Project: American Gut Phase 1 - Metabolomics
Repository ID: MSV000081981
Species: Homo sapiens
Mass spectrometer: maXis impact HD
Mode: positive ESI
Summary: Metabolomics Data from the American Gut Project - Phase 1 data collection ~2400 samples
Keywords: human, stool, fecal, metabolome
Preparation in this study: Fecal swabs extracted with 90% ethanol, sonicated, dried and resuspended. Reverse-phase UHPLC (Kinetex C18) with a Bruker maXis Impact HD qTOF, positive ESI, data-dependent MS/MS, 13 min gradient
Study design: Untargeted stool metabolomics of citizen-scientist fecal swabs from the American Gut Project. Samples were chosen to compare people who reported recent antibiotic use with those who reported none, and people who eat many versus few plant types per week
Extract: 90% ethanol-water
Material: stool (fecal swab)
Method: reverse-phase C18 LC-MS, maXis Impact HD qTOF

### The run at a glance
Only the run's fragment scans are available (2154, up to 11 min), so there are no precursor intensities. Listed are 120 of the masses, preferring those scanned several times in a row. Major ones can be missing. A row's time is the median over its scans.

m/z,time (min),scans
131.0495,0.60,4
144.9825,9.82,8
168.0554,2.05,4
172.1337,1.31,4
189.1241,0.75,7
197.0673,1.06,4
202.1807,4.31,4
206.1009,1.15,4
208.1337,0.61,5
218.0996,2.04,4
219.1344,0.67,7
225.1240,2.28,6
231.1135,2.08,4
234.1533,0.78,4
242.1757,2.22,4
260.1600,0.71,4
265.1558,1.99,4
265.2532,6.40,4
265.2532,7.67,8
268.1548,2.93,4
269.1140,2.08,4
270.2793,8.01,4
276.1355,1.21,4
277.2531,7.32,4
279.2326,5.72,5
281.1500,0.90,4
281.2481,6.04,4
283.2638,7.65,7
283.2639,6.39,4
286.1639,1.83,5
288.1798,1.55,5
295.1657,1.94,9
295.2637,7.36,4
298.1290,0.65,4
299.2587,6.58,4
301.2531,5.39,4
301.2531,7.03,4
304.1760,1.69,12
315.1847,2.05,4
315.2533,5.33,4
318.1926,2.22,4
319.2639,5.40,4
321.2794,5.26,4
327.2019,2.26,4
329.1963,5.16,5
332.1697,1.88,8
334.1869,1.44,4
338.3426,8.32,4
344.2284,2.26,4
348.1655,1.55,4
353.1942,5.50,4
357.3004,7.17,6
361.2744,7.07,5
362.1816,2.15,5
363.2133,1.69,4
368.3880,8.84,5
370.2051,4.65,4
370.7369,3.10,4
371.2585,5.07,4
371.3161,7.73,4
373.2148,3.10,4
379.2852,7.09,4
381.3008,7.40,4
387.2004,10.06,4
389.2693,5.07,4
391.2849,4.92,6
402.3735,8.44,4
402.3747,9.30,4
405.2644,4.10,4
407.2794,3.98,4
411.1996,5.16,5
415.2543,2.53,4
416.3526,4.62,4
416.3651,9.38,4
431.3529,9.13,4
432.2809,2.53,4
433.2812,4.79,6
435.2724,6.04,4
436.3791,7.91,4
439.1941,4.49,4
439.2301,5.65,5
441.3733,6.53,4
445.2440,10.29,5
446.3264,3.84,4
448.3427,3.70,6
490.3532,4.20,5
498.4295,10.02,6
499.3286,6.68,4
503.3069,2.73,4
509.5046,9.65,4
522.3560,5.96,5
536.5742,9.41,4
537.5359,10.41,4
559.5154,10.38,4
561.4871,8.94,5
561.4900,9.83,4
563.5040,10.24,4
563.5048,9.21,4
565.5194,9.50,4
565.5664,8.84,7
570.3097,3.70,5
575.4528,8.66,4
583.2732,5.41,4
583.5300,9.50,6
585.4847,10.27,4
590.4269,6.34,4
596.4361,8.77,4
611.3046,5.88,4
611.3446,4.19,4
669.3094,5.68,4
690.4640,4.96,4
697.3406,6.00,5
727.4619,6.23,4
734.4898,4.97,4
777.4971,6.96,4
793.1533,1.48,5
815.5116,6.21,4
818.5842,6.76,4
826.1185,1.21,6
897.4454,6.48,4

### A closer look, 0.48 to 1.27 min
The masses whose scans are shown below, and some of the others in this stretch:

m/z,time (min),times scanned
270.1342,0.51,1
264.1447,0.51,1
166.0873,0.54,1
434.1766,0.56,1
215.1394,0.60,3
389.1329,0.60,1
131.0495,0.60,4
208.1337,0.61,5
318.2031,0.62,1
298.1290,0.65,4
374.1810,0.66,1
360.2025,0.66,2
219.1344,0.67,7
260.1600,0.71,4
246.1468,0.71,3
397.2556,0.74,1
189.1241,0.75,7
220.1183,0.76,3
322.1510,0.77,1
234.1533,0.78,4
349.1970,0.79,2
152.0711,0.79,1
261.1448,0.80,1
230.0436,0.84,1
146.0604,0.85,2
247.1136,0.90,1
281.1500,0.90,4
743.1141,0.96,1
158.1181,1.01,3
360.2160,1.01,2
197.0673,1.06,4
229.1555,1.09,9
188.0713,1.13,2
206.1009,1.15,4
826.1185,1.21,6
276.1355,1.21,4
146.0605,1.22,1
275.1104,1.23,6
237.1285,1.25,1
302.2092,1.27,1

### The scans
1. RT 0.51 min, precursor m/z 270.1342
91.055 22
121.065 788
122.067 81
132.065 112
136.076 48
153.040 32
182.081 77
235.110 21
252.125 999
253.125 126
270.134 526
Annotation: Ion formula C13H20NO5+; adduct and structure open.

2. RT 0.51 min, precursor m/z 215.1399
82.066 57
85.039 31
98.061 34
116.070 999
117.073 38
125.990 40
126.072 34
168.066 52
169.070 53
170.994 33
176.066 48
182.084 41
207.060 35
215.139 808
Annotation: Likely formula C10H18N2O3 ([M+H]+, ion C10H19N2O3+). Estimated probability 0.89. Likely class: Carboxylic acids and derivatives. A better scan would help confirm this.
Assigned peaks:
m/z 215.139 C10H19N2O3+ (precursor)
m/z 116.070 C5H10NO2+
m/z 82.066 C5H8N+

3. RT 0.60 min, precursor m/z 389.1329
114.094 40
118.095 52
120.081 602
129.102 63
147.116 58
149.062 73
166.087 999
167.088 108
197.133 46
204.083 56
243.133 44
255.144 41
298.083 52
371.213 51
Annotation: Fragments with one fitting formula: 166.087 C9H12NO2+, 129.102 C6H13N2O+, 120.081 C8H10N+.

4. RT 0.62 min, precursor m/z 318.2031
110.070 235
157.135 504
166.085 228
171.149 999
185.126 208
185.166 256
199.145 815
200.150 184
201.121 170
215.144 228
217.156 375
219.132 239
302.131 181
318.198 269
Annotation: Tentative composition C14H28N3O5+.

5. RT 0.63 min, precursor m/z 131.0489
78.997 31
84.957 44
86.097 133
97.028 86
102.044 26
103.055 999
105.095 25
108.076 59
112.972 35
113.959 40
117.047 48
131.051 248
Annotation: Neutral losses: CO to 103.055. Fragments with one fitting formula: 103.055 C8H7+.

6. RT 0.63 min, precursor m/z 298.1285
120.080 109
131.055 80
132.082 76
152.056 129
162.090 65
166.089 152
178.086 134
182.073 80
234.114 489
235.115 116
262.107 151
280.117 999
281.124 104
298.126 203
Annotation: Ion formula C14H20NO6+; adduct and structure open. A better scan would help confirm this.

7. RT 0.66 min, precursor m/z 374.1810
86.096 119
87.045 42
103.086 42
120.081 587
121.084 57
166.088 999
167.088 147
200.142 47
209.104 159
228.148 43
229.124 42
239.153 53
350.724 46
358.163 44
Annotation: Tentative composition C17H28NO8+. A better scan would help confirm this.

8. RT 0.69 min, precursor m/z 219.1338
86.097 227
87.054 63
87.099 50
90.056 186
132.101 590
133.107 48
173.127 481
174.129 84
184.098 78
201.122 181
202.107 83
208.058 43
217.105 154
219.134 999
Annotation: Likely formula C9H18N2O4 ([M+H]+, ion C9H19N2O4+). Estimated probability 0.90. Likely class: Carboxylic acids and derivatives.
Candidates for C9H18N2O4 [M+H]+, with the chance of each:
Serylleucine, CC(C)CC(NC(=O)C(N)CO)C(=O)O 43%
CC(C)CC(NC(=O)C(O)CN)C(=O)O 4%
Ser-Ile, CCC(C)C(NC(=O)C(N)CO)C(=O)O 4%
none of these 49%
Assigned peaks:
m/z 219.134 C9H19N2O4+ (precursor)
m/z 184.098 C9H14NO3+
m/z 132.101 C6H14NO2+
m/z 90.056 C3H8NO2+
m/z 86.097 C5H12N+

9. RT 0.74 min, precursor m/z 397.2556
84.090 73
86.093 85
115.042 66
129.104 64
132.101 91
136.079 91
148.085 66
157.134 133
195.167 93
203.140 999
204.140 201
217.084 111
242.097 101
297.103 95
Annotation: Fragments with one fitting formula: 157.134 C8H17N2O+.

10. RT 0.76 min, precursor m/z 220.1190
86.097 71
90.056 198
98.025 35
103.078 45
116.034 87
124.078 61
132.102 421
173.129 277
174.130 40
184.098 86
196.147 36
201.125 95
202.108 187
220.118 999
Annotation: Likely formula C9H17NO5 ([M+H]+, ion C9H18NO5+). A better scan would help confirm this. Estimated probability 0.80.
Assigned peaks:
m/z 220.118 C9H18NO5+ (precursor)
m/z 202.108 C9H16NO4+
m/z 184.098 C9H14NO3+
m/z 132.102 C6H14NO2+
m/z 116.034 C4H6NO3+
m/z 90.056 C3H8NO2+
m/z 86.097 C5H12N+

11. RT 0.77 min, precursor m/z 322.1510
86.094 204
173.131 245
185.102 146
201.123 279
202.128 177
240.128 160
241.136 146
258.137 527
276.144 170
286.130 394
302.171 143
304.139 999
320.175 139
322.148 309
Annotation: Neutral losses: 2 H2O to 286.130.

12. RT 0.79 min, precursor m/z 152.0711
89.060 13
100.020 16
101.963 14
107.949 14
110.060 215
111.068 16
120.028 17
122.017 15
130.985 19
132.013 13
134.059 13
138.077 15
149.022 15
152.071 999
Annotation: Likely formula C8H9NO2 ([M+H]+, ion C8H10NO2+). Estimated probability 0.86.
Candidates for C8H9NO2 [M+H]+, with the chance of each:
Acetaminophen, CC(=O)Nc1ccc(O)cc1 19%
N-[(E)-2-(furan-3-yl)ethenyl]acetamide, CC(=O)NC=Cc1ccoc1 9%
none of these 72%
Assigned peaks:
m/z 152.071 C8H10NO2+ (precursor)
m/z 110.060 C6H8NO+

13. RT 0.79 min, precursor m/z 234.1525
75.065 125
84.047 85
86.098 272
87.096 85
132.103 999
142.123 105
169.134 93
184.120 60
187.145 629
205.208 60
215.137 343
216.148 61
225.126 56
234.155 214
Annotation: Fragments with one fitting formula: 142.123 C8H16NO+.

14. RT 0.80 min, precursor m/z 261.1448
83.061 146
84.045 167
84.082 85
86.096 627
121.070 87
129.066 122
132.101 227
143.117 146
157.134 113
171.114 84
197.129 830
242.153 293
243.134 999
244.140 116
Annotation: Likely formula C11H20N2O5 ([M+H]+, ion C11H21N2O5+). Estimated probability 0.95. Likely class: Carboxylic acids and derivatives.
Candidates for C11H20N2O5 [M+H]+, with the chance of each:
Glu-Leu, CC(C)CC(NC(=O)C(N)CCC(=O)O)C(=O)O 17%
glutamylisoleucine, CCC(C)C(NC(=O)C(N)CCC(=O)O)C(=O)O 14%
gamma-Glutamylleucine, CC(C)CC(NC(=O)CCC(N)C(=O)O)C(=O)O 5%
none of these 64%
Assigned peaks:
m/z 243.134 C11H19N2O4+
m/z 197.129 C10H17N2O2+
m/z 171.114 C8H15N2O2+
m/z 157.134 C8H17N2O+
m/z 143.117 C7H15N2O+
m/z 129.066 C5H9N2O2+
m/z 86.096 C5H12N+
m/z 84.045 C4H6NO+
m/z 83.061 C4H7N2+

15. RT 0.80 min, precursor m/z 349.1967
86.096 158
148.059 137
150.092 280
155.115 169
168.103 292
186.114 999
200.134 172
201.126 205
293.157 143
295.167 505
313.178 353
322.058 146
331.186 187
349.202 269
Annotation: Neutral losses: H2O to 331.186. Fragments with one fitting formula: 150.092 C9H12NO+, 86.096 C5H12N+.

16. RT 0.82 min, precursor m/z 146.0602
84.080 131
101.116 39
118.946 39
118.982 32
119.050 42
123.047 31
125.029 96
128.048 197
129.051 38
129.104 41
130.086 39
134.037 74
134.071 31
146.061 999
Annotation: Tentative composition C9H8NO+.

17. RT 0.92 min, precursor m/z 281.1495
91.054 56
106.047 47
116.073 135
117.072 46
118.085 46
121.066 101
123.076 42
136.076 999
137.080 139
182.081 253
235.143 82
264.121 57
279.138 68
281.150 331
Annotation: Likely formula C14H20N2O4 ([M+H]+, ion C14H21N2O4+). Estimated probability 0.98. Likely class: Carboxylic acids and derivatives.
Candidates for C14H20N2O4 [M+H]+, with the chance of each:
Tyrosyl-Valine, CC(C)C(NC(=O)C(N)Cc1ccc(O)cc1)C(=O)O 24%
CCCC(NC(=O)C(N)Cc1ccc(O)cc1)C(=O)O (in silico) 8%
none of these 68%
Assigned peaks:
m/z 281.150 C14H21N2O4+ (precursor)
m/z 182.081 C9H12NO3+
m/z 136.076 C8H10NO+
m/z 123.076 C3H11N2O3+
m/z 121.066 C8H9O+
m/z 91.054 C7H7+

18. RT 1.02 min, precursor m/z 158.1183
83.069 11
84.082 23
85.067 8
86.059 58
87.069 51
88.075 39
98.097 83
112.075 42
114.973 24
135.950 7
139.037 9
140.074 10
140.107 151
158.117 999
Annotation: Tentative composition C8H16NO2+. A better scan would help confirm this. Estimated probability 0.76.
Assigned peaks:
m/z 158.117 C8H16NO2+ (precursor)
m/z 140.107 C8H14NO+
m/z 112.075 C6H10NO+
m/z 98.097 C6H12N+
m/z 88.075 C4H10NO+

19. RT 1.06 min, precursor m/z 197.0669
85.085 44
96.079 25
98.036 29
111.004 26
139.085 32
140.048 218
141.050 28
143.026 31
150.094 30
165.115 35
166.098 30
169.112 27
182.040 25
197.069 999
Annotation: Likely formula C7H8N4O3 ([M+H]+, ion C7H9N4O3+).

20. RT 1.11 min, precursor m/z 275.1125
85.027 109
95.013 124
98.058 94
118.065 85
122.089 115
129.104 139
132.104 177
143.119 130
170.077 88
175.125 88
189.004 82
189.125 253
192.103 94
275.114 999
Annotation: Fragments with one fitting formula: 118.065 C8H8N+, 95.013 C5H3O2+.

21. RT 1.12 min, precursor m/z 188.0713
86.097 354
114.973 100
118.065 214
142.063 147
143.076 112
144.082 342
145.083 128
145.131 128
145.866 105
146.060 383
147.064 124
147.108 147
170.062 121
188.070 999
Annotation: Ion formula C11H10NO2+; adduct and structure open.

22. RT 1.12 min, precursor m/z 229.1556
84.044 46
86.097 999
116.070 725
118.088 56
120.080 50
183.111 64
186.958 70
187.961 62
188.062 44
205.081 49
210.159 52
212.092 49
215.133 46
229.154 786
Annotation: Likely formula C11H20N2O3 ([M+H]+, ion C11H21N2O3+). Estimated probability 0.82.
Candidates for C11H20N2O3 [M+H]+, with the chance of each:
Leucylproline, CC(C)CC(N)C(=O)N1CCCC1C(=O)O 19%
H-Ile-Pro-OH, CCC(C)C(N)C(=O)N1CCCC1C(=O)O 13%
none of these 68%
Assigned peaks:
m/z 229.154 C11H21N2O3+ (precursor)
m/z 120.080 C8H10N+
m/z 116.070 C5H10NO2+
m/z 86.097 C5H12N+
m/z 84.044 C4H6NO+

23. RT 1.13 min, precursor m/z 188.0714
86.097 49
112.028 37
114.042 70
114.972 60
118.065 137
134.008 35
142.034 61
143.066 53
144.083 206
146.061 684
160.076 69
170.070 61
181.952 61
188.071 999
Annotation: Ion formula C11H10NO2+; adduct and structure open. A better scan would help confirm this. Estimated probability 0.95.
Assigned peaks:
m/z 188.071 C11H10NO2+ (precursor)
m/z 160.076 C10H10NO+
m/z 146.061 C9H8NO+
m/z 118.065 C8H8N+

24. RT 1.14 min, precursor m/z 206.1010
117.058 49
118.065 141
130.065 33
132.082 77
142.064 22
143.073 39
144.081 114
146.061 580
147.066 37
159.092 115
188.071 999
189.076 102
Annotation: Fragments with one fitting formula: 144.081 C10H10N+, 118.065 C8H8N+.

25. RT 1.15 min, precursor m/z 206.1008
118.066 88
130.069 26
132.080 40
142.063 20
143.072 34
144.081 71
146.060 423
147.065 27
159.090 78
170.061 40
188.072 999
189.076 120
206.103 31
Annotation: Fragments with one fitting formula: 144.081 C10H10N+, 118.066 C8H8N+.

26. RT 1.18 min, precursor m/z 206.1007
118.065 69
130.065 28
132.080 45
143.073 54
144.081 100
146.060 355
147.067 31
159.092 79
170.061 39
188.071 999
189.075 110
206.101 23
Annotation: Fragments with one fitting formula: 144.081 C10H10N+, 118.065 C8H8N+.

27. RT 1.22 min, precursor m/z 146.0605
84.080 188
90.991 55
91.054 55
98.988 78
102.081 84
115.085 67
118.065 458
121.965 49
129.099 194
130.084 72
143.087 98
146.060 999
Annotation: Tentative composition C9H8NO+. A better scan would help confirm this.

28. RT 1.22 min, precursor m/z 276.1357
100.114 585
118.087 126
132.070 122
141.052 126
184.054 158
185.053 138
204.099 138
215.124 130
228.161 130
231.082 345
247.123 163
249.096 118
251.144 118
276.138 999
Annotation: Fragments with one fitting formula: 118.087 C5H12NO2+.

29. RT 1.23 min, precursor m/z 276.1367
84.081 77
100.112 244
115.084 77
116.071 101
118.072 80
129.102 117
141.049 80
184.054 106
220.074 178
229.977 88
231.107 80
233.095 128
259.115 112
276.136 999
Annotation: Neutral losses: C4H8 to 220.074. Fragments with one fitting formula: 129.102 C6H13N2O+, 116.071 C5H10NO2+, 100.112 C6H14N+, 84.081 C5H10N+.

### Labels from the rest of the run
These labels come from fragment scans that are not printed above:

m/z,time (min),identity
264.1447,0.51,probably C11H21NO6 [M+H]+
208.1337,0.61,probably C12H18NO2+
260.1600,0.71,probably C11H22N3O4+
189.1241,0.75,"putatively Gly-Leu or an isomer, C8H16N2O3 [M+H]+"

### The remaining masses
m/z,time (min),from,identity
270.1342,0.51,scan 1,probably C13H20NO5+
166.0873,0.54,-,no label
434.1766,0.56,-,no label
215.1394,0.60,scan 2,probably C10H18N2O3 [M+H]+
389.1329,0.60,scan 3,no label
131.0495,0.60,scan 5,no label
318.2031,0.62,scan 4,tentatively C14H28N3O5+
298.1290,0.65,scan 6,probably C14H20NO6+
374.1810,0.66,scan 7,tentatively C17H28NO8+
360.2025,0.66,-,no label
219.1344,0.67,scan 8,probably C9H18N2O4 [M+H]+
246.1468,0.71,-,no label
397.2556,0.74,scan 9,no label
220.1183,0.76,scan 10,probably C9H17NO5 [M+H]+
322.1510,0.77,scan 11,no label
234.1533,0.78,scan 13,no label
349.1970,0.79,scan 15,no label
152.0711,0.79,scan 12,probably C8H9NO2 [M+H]+
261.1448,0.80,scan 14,probably C11H20N2O5 [M+H]+
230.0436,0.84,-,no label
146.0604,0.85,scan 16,tentatively C9H8NO+
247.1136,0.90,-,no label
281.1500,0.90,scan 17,probably C14H20N2O4 [M+H]+
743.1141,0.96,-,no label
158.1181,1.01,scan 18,tentatively C8H16NO2+
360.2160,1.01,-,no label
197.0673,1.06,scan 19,probably C7H8N4O3 [M+H]+
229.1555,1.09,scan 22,probably C11H20N2O3 [M+H]+
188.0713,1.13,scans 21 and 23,probably C11H10NO2+
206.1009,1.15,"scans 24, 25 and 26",no label
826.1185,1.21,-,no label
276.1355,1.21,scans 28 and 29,no label
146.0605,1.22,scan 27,tentatively C9H8NO+
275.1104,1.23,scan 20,no label
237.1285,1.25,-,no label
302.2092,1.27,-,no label